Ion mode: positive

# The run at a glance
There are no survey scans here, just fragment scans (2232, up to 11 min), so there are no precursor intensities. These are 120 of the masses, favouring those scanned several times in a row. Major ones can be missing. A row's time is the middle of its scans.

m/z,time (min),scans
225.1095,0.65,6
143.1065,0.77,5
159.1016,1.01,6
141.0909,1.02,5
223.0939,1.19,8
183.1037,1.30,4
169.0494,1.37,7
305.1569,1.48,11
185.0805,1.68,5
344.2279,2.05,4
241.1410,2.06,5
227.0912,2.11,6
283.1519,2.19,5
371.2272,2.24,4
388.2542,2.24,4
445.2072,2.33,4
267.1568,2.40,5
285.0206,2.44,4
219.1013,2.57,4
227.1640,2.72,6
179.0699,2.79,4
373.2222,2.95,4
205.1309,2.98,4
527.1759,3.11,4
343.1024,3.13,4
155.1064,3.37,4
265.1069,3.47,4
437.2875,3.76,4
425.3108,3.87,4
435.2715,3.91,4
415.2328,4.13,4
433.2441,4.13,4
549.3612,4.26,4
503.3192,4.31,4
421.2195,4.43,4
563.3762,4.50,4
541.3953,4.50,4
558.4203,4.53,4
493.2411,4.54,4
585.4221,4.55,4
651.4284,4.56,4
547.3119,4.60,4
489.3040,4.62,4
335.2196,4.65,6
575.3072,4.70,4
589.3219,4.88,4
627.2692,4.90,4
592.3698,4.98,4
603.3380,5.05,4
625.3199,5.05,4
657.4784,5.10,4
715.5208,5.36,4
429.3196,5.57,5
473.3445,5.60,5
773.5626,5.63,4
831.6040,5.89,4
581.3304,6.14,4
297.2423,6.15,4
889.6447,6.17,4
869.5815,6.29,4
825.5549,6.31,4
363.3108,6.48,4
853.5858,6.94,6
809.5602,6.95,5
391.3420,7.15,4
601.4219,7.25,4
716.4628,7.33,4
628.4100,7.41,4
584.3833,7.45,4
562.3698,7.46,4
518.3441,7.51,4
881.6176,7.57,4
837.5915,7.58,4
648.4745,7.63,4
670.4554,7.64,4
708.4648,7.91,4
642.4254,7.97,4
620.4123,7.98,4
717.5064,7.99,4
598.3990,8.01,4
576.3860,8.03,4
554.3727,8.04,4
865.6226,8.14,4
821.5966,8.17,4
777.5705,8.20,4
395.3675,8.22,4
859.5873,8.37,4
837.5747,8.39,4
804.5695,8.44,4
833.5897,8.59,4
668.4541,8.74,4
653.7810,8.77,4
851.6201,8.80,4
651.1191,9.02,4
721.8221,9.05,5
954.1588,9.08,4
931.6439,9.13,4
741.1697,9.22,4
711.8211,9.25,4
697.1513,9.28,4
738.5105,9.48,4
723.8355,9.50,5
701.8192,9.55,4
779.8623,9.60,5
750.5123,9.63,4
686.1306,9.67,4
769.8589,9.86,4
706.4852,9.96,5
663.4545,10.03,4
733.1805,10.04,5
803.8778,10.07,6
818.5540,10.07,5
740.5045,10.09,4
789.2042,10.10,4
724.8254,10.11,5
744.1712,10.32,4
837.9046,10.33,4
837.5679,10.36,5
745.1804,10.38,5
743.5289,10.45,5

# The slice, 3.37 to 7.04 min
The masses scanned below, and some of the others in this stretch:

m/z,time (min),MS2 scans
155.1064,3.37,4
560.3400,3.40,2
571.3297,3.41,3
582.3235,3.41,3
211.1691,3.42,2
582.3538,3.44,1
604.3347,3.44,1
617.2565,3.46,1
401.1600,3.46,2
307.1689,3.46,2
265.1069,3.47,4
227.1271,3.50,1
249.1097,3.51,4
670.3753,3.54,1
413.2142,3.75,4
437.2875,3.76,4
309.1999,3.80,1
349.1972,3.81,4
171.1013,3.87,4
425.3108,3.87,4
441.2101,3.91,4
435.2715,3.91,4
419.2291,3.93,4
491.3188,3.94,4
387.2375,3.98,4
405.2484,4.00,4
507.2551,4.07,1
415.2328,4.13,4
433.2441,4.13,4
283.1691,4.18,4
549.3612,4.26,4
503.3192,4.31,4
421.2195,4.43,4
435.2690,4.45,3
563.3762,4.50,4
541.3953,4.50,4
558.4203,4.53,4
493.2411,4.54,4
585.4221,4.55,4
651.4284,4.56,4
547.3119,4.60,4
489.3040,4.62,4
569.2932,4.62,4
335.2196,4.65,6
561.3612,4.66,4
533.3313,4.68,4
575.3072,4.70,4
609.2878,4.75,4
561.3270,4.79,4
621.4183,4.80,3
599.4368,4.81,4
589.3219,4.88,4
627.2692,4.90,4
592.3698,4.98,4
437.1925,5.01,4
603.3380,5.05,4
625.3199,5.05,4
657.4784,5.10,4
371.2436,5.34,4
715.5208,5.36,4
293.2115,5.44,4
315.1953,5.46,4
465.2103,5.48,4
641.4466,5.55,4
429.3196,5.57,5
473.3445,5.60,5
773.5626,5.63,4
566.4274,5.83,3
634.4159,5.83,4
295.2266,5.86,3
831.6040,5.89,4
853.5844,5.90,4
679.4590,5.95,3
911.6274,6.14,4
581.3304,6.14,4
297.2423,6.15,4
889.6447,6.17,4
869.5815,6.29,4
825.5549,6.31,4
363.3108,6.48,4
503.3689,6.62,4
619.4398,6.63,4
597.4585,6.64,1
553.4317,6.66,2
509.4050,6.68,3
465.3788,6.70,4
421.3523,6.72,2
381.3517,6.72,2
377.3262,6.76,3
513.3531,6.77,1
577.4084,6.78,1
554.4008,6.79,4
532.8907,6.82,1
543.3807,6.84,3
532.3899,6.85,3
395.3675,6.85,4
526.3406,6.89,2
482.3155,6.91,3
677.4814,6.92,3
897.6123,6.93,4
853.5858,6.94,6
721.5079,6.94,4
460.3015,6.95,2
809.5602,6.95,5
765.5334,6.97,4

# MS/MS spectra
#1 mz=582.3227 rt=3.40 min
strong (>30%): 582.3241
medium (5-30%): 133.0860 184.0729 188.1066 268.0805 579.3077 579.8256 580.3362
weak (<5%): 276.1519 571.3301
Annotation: Low-mass fragments fit 133.0860 C6H13O3+. Possible markers: 133.0860 (polyethylene glycol unit). No confident formula. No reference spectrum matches.

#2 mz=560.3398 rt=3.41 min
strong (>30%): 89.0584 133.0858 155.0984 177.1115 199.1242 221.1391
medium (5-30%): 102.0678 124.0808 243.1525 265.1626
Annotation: Ion formula probably C28H50NO10+. This scan alone may not settle the call.

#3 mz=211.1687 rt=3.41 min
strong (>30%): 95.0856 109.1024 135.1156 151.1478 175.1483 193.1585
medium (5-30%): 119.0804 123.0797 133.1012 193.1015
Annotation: Ion C13H23O2+, likely [M+H]+ of C13H22O2; structure open. This scan alone may not settle the call. (p = 0.78).
Fragment ions:
95.0856 C7H11+
123.0797 C8H11O+
133.1012 C10H13+
135.1156 C10H15+
151.1478 C11H19+
175.1483 C13H19+
193.1585 C13H21O+

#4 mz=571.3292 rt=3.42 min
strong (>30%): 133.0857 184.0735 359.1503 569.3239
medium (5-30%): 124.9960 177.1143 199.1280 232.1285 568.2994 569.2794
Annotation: Low-mass fragments fit 133.0857 C6H13O3+. Possible markers: 133.0857 (polyethylene glycol unit). No confident formula. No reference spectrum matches.

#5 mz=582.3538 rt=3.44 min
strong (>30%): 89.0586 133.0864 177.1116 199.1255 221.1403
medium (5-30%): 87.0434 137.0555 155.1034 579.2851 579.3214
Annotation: Low-mass fragments fit 133.0864 C6H13O3+, 87.0434 C4H7O2+. Possible markers: 133.0864 (polyethylene glycol unit). No confident formula. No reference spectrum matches.

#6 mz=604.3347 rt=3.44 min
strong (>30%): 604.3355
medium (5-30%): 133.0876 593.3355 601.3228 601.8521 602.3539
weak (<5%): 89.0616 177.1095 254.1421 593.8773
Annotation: No confident formula. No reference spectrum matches.

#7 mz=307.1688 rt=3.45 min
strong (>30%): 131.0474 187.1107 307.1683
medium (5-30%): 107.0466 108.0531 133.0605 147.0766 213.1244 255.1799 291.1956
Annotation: Ion formula C21H23O2+; adduct and structure open. Possibly formed in the source. Some main peaks are unassigned, so the spectrum may be mixed.

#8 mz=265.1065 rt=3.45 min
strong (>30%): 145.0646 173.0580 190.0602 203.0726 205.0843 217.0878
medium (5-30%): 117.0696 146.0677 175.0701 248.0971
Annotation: Ion formula C14H17O5+; adduct and structure open. This scan alone may not settle the call. Some main peaks are unassigned, so the spectrum may be mixed.

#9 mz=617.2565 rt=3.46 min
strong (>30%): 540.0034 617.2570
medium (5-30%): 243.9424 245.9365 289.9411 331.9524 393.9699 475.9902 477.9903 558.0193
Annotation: Ion formula probably C30H42NaO12+. This scan alone may not settle the call. Some main peaks are unassigned, so the spectrum may be mixed.

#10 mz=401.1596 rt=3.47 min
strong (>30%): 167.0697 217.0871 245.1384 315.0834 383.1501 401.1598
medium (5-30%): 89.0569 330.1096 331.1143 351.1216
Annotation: Ion formula C22H25O7+; adduct and structure open.

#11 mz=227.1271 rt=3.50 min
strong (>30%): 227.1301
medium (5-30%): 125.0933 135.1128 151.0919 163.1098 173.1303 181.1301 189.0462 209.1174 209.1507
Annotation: Losses from the precursor: H2O to 209.1174, CH2O2 + H2O to 163.1098. Low-mass fragments fit 135.1128 C5H15N2O2+. No confident formula. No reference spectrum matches.

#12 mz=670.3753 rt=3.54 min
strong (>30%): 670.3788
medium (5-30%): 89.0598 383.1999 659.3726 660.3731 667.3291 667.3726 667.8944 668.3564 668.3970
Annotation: Ion formula probably C32H57NNaO12+. Another ion of the same compound would help confirm this.

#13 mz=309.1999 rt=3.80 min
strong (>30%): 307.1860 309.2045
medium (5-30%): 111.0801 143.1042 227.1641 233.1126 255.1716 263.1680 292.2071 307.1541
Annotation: Low-mass fragments fit 111.0801 C7H11O+. No confident formula. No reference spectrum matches.

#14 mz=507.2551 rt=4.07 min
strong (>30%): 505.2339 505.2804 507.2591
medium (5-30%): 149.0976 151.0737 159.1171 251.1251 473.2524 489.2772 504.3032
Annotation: Low-mass fragments fit 159.1171 C12H15+. No confident formula. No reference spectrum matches.

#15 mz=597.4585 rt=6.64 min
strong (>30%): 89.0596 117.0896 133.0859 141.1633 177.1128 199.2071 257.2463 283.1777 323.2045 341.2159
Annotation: Likely CCCCCCCCCCOCC(C)OCC(C)OCC(C)OCCOCCOCCOCCOCCOCCO or a close isomer (C31H64O10, [M+H]+). (p = 0.71).
Fragment ions:
89.0596 C4H9O2+
133.0859 C6H13O3+
141.1633 C10H21+
257.2463 C16H33O2+
323.2045 C15H31O7+
341.2159 C15H33O8+

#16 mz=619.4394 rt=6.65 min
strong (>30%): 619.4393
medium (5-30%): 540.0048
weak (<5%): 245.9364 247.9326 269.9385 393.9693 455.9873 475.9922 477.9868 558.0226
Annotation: Comes out with scan 15, and together they fit one molecule, C31H64O10, as [M+H]+ there and [M+Na]+ here. The ion is then C31H64NaO10+.

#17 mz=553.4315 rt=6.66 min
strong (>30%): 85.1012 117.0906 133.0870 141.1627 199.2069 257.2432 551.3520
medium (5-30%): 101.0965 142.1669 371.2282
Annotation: Ion formula probably C29H61O9+. This scan alone may not settle the call.

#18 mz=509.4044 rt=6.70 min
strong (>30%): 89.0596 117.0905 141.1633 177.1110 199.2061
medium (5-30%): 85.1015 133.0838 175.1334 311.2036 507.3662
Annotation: Ion C27H57O8+, likely [M+H]+ of C27H56O8; structure open. (p = 0.89).
Fragment ions:
85.1015 C6H13+
117.0905 C6H13O2+
141.1633 C10H21+
175.1334 C9H19O3+
199.2061 C13H27O+
Structure candidates for C27H56O8 [M+H]+, most likely first:
CCCCCCCCCCOCC(C)OCC(C)OCC(C)OCCOCCOCCOCCO (in silico) (0.19)
none of these (0.81)

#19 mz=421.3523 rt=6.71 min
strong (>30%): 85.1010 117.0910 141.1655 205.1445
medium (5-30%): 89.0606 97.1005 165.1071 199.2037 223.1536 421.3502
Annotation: Ion formula probably C23H49O6+. This scan alone may not settle the call.

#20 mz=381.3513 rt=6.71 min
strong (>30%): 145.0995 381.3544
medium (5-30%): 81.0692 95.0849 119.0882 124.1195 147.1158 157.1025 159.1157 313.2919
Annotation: Low-mass fragments fit 147.1158 C11H15+, 95.0849 C7H11+, 81.0692 C6H9+. No confident formula. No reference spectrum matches.

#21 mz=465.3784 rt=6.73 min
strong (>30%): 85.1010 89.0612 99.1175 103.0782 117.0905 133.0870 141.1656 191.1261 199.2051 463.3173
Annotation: Ion formula probably C25H53O7+.

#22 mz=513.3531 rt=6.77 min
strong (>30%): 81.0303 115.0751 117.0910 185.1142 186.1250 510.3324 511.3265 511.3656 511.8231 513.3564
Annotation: Low-mass fragments fit 117.0910 C6H13O2+, 115.0751 C6H11O2+. No confident formula. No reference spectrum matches.

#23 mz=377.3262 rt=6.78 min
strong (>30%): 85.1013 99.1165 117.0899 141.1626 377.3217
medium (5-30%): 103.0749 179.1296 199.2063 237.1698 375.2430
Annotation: Ion C21H45O5+, likely [M+H]+ of C21H44O5; structure open. This scan alone may not settle the call. (p = 0.75).
Fragment ions:
85.1013 C6H13+
99.1165 C7H15+
103.0749 C5H11O2+
117.0899 C6H13O2+
141.1626 C10H21+
237.1698 C11H25O5+
377.3217 precursor
Structure candidates for C21H44O5 [M+H]+, most likely first:
2-[2-[2-(2-tridecoxyethoxy)ethoxy]ethoxy]ethanol, CCCCCCCCCCCCCOCCOCCOCCOCCO (0.10)
none of these (0.90)

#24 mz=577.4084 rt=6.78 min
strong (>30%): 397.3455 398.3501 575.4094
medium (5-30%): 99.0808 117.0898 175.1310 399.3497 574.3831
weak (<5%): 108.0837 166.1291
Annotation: Ion formula probably C34H57O7+. This scan alone may not settle the call. (p = 0.81).
Fragment ions:
99.0808 C6H11O+
117.0898 C6H13O2+
397.3455 C28H45O+
Structure candidates for C34H56O7 [M+H]+, most likely first:
CC1CCC2(CC3CC4C5CCC6CC(OC7OC(CO)C(O)C(O)C7O)CCC6(C)C5CCC4(C)C3C2C)OC1 (0.10)
CC(C)C(C)CCC(C)C1CCC2C3CC=C4CC(OC5OC(CO)C(O)C(O)C5O)CCC4(C)C3C(=O)CC12C (0.09)
none of these (0.81)

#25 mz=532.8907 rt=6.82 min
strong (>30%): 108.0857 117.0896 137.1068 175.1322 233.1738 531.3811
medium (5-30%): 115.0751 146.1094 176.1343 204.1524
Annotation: Low-mass fragments fit 137.1068 C8H13N2+, 115.0751 C6H11O2+. No confident formula. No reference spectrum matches.

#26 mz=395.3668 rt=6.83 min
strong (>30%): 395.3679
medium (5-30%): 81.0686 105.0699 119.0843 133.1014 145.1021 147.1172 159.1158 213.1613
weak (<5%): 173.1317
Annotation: Ion formula probably C29H47+. (p = 0.59).
Fragment ions:
105.0699 C8H9+
119.0843 C9H11+
133.1014 C10H13+
147.1172 C11H15+
159.1158 C12H15+
173.1317 C13H17+
395.3679 precursor

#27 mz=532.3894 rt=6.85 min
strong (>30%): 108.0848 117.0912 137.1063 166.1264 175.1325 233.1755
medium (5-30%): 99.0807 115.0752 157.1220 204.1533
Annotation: Low-mass fragments fit 157.1220 C9H17O2+, 117.0912 C6H13O2+, 115.0752 C6H11O2+, 99.0807 C6H11O+. No confident formula. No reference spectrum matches.

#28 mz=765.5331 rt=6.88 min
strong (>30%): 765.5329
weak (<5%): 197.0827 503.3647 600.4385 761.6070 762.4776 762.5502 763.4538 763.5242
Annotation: Ion formula probably C38H78NaO13+. Another ion of the same compound would help confirm this.

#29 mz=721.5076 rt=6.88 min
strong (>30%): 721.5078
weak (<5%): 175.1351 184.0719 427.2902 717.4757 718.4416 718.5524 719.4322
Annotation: Ion formula probably C36H74NaO12+. Another ion of the same compound would help confirm this.

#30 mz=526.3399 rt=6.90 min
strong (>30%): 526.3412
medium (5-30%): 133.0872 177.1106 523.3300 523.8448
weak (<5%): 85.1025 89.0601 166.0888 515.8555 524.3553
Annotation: Low-mass fragments fit 89.0601 C4H9O2+. Possible markers: 89.0601 (polyethylene glycol unit). No confident formula. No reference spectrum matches.

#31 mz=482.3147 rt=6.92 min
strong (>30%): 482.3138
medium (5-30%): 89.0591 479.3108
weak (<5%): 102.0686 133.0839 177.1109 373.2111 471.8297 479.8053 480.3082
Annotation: Low-mass fragments fit 89.0591 C4H9O2+. Possible markers: 89.0591 (polyethylene glycol unit). No confident formula. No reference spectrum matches.

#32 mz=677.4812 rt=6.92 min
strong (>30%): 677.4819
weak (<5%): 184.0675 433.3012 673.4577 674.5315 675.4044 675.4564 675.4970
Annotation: Ion formula probably C34H70NaO11+. Another ion of the same compound would help confirm this.

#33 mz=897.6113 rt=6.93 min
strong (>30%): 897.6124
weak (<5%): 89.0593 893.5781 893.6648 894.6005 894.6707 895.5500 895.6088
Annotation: Ion formula probably C44H90NaO16+. Another ion of the same compound would help confirm this.

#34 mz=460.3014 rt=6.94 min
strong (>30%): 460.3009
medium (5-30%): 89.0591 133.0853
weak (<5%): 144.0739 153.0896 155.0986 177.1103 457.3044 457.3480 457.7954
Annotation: Low-mass fragments fit 89.0591 C4H9O2+. Possible markers: 89.0591 (polyethylene glycol unit). No confident formula. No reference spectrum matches.

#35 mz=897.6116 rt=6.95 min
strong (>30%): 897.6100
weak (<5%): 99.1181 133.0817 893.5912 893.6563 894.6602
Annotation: Ion formula probably C44H90NaO16+. Another ion of the same compound would help confirm this.

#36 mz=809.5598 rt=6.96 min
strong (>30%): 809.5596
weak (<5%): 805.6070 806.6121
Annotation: Ion formula probably C40H82NaO14+. Another ion of the same compound would help confirm this.

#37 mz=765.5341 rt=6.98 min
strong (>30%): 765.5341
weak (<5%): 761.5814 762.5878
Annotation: Ion formula probably C38H78NaO13+. Another ion of the same compound would help confirm this.

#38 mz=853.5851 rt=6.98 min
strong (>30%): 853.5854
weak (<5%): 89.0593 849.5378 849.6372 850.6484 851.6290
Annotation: Ion formula probably C42H86NaO15+. Another ion of the same compound would help confirm this.

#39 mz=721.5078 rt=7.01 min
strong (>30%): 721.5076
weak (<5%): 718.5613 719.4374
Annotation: Ion formula C36H74NaO12+; adduct and structure open. Another ion of the same compound would help confirm this.

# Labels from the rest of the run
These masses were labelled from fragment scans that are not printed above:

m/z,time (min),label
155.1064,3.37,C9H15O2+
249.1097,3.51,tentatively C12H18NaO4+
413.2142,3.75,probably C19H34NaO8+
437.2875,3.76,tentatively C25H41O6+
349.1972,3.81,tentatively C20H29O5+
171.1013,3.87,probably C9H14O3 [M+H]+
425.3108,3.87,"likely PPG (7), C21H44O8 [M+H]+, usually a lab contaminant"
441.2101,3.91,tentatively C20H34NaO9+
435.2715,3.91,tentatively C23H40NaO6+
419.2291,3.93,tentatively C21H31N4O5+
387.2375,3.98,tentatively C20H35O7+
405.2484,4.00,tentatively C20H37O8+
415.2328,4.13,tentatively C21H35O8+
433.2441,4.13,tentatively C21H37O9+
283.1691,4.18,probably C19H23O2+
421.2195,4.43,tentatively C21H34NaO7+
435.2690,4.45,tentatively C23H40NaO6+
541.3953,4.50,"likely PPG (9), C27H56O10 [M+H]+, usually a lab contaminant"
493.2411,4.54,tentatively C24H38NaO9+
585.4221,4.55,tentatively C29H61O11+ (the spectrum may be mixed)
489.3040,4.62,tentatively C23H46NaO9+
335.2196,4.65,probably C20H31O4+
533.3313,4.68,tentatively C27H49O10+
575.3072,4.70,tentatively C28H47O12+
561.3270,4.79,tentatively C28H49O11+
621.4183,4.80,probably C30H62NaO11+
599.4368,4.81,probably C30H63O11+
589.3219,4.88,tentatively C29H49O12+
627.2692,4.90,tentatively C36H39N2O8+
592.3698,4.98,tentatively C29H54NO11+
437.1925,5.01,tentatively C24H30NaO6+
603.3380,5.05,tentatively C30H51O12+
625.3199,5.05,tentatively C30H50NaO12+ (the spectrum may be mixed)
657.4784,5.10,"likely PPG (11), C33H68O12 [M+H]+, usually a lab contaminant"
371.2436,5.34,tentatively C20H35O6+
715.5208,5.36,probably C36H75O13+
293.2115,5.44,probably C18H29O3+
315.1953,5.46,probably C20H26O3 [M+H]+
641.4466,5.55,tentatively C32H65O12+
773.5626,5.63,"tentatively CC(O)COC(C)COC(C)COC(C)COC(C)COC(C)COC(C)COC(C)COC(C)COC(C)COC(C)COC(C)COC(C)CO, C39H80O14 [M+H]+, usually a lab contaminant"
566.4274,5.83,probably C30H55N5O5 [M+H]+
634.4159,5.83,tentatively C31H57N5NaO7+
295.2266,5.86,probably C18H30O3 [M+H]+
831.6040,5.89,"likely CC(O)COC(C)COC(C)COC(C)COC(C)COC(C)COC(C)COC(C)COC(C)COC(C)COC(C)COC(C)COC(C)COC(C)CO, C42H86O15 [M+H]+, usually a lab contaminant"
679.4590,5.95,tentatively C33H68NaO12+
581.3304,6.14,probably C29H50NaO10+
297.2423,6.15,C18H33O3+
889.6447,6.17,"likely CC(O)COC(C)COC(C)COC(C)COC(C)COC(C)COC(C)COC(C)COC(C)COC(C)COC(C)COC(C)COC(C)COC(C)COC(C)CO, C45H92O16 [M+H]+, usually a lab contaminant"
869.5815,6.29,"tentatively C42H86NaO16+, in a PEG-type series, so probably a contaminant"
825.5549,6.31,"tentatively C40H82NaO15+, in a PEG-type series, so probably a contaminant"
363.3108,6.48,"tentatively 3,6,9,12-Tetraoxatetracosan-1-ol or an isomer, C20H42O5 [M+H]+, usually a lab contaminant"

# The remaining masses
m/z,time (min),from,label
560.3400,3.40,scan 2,"tentatively C28H50NO10+, in a PEG-type series, so probably a contaminant"
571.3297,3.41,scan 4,unknown
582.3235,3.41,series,"probably an ethoxylated polymer, in a series 44.026 Da apart in neutral mass"
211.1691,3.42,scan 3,probably C13H22O2 [M+H]+
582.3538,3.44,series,"probably an ethoxylated polymer, in a series 44.026 Da apart in neutral mass"
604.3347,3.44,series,"probably an ethoxylated polymer, in a series 44.026 Da apart in neutral mass"
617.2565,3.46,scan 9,tentatively C30H42NaO12+ (the spectrum may be mixed)
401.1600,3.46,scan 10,probably C22H25O7+
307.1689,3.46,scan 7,probably C21H23O2+ (the spectrum may be mixed)
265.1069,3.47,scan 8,probably C14H17O5+ (the spectrum may be mixed)
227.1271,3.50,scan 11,unknown
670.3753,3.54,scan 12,tentatively C32H57NNaO12+
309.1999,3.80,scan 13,unknown
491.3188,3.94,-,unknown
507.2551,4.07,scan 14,unknown
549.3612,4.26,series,"probably an ethoxylated polymer, in a series 44.026 Da apart in neutral mass"
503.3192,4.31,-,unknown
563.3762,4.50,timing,"probably [M+Na]+ of the molecule that gives 541.3953 (likely PPG (9)), usually a lab contaminant"
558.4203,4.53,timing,"probably [M+NH4]+ of the molecule that gives 541.3953 (likely PPG (9)), usually a lab contaminant"
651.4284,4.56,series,"probably an ethoxylated polymer, in a series 44.026 Da apart in neutral mass"
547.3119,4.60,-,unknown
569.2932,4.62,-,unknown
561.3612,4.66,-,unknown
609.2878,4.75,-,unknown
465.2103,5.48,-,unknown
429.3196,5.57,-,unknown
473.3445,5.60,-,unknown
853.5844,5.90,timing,"probably [M+Na]+ of the molecule that gives 831.6040 (C42H86O15), usually a lab contaminant"
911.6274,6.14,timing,"probably [M+Na]+ of the molecule that gives 889.6447 (C45H92O16), usually a lab contaminant"
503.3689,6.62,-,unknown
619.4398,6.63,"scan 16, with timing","probably [M+Na]+ of the molecule that gives 597.4585 (C31H64O10), usually a lab contaminant"
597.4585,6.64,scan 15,"likely CCCCCCCCCCOCC(C)OCC(C)OCC(C)OCCOCCOCCOCCOCCOCCO or an isomer, C31H64O10 [M+H]+, usually a lab contaminant"
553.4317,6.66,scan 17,"tentatively C29H61O9+, in a PEG-type series, so probably a contaminant"
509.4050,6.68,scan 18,"probably C27H56O8 [M+H]+, in a PEG-type series, so probably a contaminant"
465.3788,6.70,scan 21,"tentatively C25H53O7+, in a PEG-type series, so probably a contaminant"
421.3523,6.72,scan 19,"tentatively C23H49O6+, in a PEG-type series, so probably a contaminant"
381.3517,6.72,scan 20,unknown
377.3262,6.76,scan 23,"probably C21H44O5 [M+H]+, in a PEG-type series, so probably a contaminant"
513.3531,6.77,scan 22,unknown
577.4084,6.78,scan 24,tentatively C34H57O7+
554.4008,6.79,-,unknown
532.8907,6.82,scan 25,unknown
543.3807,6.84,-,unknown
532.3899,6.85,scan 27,unknown
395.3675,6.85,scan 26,tentatively C29H47+
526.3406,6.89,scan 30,unknown
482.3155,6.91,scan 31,unknown
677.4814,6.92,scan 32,tentatively C34H70NaO11+
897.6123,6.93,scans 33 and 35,tentatively C44H90NaO16+
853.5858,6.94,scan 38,tentatively C42H86NaO15+
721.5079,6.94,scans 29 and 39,tentatively C36H74NaO12+
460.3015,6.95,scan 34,unknown
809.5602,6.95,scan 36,tentatively C40H82NaO14+
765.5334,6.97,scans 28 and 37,tentatively C38H78NaO13+

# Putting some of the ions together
- At 4.50 min, 3 masses probably come from one molecule, likely PPG (9) (C27H56O10), usually a lab contaminant: 541.3953 [M+H]+, 563.3762 [M+Na]+ and 558.4203 [M+NH4]+.
- At 5.89 min, 2 masses probably come from one molecule, likely CC(O)COC(C)COC(C)COC(C)COC(C)COC(C)COC(C)COC(C)COC(C)COC(C)COC(C)COC(C)COC(C)COC(C)CO (C42H86O15), usually a lab contaminant: 831.6040 [M+H]+ and 853.5844 [M+Na]+.
- At 6.17 min, 2 masses probably come from one molecule, likely CC(O)COC(C)COC(C)COC(C)COC(C)COC(C)COC(C)COC(C)COC(C)COC(C)COC(C)COC(C)COC(C)COC(C)COC(C)CO (C45H92O16), usually a lab contaminant: 889.6447 [M+H]+ and 911.6274 [M+Na]+.
- At 6.64 min, 2 masses probably come from one molecule, likely CCCCCCCCCCOCC(C)OCC(C)OCC(C)OCCOCCOCCOCCOCCOCCO or an isomer (C31H64O10), usually a lab contaminant: 597.4585 [M+H]+ and 619.4398 [M+Na]+.